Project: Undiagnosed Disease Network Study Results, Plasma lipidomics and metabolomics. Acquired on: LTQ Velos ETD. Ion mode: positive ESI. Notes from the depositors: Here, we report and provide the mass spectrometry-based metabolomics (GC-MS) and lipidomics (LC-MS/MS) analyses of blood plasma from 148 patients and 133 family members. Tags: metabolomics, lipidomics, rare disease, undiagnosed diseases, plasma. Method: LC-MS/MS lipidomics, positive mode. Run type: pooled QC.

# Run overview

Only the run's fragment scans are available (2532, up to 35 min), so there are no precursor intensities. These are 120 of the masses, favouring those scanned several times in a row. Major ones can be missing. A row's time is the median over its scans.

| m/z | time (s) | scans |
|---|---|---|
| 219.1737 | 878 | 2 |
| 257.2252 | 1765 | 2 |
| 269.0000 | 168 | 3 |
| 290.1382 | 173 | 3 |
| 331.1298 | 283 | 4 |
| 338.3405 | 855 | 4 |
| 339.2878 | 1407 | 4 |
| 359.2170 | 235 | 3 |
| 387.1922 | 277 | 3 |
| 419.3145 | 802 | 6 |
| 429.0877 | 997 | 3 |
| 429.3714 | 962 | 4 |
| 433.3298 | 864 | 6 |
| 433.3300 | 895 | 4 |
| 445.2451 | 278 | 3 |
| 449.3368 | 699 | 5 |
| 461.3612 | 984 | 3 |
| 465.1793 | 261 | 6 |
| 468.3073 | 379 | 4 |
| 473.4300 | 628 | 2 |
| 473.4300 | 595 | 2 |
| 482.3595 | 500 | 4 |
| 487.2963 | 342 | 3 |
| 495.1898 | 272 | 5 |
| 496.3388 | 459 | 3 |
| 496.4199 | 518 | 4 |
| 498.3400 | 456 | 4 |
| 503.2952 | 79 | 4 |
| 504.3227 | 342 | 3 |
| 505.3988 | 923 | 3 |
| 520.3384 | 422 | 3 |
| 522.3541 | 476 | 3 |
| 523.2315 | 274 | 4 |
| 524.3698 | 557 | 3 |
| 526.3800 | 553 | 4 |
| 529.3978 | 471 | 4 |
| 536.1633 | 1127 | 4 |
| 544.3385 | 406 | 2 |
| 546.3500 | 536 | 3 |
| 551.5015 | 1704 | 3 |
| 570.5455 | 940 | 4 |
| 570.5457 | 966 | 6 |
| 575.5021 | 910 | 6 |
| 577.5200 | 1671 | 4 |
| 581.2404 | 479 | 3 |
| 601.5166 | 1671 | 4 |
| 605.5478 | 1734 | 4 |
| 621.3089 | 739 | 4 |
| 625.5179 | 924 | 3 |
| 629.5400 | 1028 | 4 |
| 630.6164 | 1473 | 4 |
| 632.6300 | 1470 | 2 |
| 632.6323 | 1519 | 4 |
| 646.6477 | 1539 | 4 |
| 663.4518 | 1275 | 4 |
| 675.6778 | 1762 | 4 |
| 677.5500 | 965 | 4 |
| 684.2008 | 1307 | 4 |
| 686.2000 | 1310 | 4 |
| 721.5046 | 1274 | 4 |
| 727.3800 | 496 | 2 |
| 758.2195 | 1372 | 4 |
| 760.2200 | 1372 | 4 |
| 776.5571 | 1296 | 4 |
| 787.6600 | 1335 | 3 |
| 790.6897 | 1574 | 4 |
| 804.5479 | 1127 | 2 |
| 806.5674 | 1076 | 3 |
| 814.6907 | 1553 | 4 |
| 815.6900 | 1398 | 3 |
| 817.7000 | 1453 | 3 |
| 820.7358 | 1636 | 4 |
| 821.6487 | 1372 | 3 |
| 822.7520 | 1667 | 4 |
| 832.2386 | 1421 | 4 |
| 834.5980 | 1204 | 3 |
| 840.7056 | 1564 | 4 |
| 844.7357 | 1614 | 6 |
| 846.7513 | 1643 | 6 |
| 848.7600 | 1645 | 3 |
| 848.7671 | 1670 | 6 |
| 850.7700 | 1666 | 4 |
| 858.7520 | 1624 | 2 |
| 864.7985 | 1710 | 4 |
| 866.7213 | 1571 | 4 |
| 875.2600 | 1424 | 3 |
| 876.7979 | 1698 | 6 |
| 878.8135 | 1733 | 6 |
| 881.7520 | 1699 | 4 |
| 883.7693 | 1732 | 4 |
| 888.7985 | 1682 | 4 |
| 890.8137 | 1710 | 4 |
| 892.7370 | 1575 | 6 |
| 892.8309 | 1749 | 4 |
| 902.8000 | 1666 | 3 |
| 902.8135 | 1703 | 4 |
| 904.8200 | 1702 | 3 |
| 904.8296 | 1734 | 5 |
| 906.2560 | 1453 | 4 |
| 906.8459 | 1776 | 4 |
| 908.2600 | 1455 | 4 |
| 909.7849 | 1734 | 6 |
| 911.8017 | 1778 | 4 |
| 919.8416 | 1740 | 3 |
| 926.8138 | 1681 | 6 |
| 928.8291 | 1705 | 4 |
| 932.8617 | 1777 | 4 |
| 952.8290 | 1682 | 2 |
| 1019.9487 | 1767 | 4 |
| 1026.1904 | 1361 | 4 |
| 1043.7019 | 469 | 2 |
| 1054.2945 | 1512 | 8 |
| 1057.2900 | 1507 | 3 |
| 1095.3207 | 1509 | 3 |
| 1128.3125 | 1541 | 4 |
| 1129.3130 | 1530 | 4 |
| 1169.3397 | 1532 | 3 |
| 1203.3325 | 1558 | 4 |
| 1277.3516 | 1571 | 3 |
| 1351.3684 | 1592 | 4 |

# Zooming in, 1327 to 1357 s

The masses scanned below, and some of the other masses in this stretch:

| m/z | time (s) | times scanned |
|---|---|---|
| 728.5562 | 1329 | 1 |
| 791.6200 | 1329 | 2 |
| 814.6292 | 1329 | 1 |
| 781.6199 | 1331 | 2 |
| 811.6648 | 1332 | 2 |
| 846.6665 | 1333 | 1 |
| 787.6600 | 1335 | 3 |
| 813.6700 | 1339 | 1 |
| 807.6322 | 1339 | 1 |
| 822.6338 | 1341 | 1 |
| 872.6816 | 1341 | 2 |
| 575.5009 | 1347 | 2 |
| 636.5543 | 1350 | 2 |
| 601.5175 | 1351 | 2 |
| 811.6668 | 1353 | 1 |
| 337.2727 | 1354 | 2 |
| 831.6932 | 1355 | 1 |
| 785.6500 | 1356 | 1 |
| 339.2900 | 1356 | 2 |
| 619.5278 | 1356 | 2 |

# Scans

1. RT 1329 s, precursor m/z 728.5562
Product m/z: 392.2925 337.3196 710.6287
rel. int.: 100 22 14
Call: Tentative composition C41H79NO7P+.

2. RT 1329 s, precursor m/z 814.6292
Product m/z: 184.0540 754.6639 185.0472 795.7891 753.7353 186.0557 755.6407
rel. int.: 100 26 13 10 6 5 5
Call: The ion is C46H89NO8P+. A better scan would help confirm this.

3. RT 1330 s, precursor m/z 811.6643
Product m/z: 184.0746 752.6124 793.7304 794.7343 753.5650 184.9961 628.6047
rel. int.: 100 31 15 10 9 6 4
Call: Likely the lipid SM 42:3;O2 (C47H91N2O6P, [M+H]+).
Peak assignments: 184.0746 C12H10NO+; 184.9961 C2H6N2O6P+

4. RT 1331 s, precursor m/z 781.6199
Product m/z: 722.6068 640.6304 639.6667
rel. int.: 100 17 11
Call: C43H87N2NaO6P+; most likely C43H87N2O6P as [M+Na]+. No structure assigned. Class: Sphingolipids. A better scan would help confirm this.
Peak assignments: 639.6667 C42H87O3+ loss of CN2NaO3P

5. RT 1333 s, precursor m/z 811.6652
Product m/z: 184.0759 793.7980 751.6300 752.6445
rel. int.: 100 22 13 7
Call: C47H92N2O6P+; most likely C47H91N2O6P as [M+H]+. No structure assigned. Class: Sphingolipids.
Peak assignments: 184.0759 C12H10NO+

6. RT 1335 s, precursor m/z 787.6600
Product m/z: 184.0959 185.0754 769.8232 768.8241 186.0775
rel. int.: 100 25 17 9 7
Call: A weak lead: SM 40:2;O2, C45H89N2O6P, [M+H]+. The selected precursor is its M+2 isotope peak.

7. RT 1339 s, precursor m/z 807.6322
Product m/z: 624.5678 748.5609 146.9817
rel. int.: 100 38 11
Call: A weak lead: SM 40:2;O2, C45H89N2O6P, [M+Na]+.
Peak assignments: 146.9817 C2H5NaO4P+; 748.5609 C42H80NNaO6P+ loss of C3H9N

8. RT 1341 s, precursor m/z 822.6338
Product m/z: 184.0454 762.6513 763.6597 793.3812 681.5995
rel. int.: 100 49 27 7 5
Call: Tentative composition C48H89NO7P+. A better scan would help confirm this.

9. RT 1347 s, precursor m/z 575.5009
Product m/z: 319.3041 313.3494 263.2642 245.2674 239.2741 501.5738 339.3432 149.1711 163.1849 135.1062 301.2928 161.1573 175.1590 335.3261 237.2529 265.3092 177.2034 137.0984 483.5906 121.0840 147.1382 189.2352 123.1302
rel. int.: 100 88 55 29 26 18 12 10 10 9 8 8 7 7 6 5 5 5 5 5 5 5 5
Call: Tentative composition C37H67O4+.

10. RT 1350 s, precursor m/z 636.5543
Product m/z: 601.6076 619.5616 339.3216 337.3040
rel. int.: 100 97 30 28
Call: Tentative composition C39H74NO5+. A better scan would help confirm this. Much of the strong signal is not assigned to this ion.

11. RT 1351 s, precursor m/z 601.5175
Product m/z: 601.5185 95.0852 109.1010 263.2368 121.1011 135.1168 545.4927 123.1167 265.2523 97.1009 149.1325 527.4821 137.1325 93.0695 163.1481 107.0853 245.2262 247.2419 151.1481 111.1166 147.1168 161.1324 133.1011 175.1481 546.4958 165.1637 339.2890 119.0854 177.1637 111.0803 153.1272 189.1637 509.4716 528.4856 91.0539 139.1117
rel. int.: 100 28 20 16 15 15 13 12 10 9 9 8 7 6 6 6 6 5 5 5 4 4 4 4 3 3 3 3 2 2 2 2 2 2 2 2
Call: Tentative composition C39H69O4+.
Peak assignments: 91.0539 C7H7+; 93.0695 C7H9+; 95.0852 C7H11+; 97.1009 C7H13+; 107.0853 C8H11+; 109.1010 C8H13+; 111.0803 C7H11O+; 111.1166 C8H15+; 119.0854 C9H11+; 121.1011 C9H13+; 123.1167 C9H15+; 133.1011 C10H13+; 135.1168 C10H15+; 137.1325 C10H17+; 139.1117 C9H15O+; 147.1168 C11H15+; 149.1325 C11H17+; 151.1481 C11H19+; 153.1272 C10H17O+; 161.1324 C12H17+; 163.1481 C12H19+; 165.1637 C12H21+; 175.1481 C13H19+; 177.1637 C13H21+; 189.1637 C14H21+; 245.2262 C18H29+; 247.2419 C18H31+; 263.2368 C18H31O+; 265.2523 C18H33O+; 339.2890 C21H39O3+; 509.4716 C36H61O+ loss of C3H8O3; 527.4821 C36H63O2+ loss of C3H6O2; 545.4927 C36H65O3+ loss of C3H4O; 601.5185 C39H69O4+ precursor

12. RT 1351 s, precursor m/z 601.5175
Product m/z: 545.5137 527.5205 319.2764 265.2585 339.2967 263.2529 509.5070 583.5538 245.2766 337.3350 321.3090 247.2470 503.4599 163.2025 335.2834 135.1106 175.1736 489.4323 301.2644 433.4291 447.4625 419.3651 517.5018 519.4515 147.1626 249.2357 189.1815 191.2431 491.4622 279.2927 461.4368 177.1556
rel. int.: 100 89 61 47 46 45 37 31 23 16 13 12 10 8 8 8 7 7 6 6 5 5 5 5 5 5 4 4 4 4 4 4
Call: Tentative composition C39H69O4+. A better scan would help confirm this.

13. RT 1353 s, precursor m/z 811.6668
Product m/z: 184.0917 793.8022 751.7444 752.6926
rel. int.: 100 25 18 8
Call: Tentative composition C47H92N2O6P+. A better scan would help confirm this. Much of the strong signal is not assigned to this ion.

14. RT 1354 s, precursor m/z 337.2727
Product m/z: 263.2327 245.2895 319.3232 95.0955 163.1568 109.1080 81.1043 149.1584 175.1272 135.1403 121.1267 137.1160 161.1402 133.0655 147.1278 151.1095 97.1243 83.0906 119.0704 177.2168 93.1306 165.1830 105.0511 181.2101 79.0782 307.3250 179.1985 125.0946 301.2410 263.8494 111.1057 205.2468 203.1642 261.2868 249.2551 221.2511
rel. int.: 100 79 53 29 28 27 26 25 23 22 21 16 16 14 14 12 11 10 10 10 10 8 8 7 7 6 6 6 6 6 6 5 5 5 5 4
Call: Tentative composition C21H37O3+. Much of the strong signal is not assigned to this ion.

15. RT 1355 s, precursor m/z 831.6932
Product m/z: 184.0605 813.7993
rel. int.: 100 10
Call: C47H96N2O7P+; most likely C47H95N2O7P as [M+H]+. No structure assigned. A better scan would help confirm this.
Peak assignments: 184.0605 C8H10NO4+

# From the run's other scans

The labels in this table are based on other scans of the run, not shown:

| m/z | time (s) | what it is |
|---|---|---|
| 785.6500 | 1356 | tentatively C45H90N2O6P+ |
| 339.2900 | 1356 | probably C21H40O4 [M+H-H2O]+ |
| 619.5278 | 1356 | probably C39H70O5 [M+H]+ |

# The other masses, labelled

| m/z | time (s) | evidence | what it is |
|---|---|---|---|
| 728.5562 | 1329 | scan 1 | tentatively C41H79NO7P+ |
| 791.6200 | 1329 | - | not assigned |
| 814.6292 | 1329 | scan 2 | probably C46H89NO8P+ |
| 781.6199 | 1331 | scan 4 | probably C43H87N2O6P [M+Na]+ |
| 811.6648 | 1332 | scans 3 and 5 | likely SM 42:3;O2, C47H91N2O6P [M+H]+ |
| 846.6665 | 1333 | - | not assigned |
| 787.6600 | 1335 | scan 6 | perhaps an isotope peak of C45H90N2O6P+ |
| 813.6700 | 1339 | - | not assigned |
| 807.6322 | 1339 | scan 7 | tentatively SM 40:2;O2, C45H89N2O6P [M+Na]+ |
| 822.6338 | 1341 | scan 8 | tentatively C48H89NO7P+ |
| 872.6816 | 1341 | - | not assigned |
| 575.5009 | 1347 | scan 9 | tentatively C37H67O4+ |
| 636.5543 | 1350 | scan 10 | tentatively C39H74NO5+ (the spectrum may be mixed) |
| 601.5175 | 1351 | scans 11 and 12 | tentatively C39H69O4+ |
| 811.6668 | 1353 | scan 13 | tentatively C47H92N2O6P+ (the spectrum may be mixed) |
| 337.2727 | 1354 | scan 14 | tentatively C21H37O3+ (the spectrum may be mixed) |
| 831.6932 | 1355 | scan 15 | probably C47H95N2O7P [M+H]+ |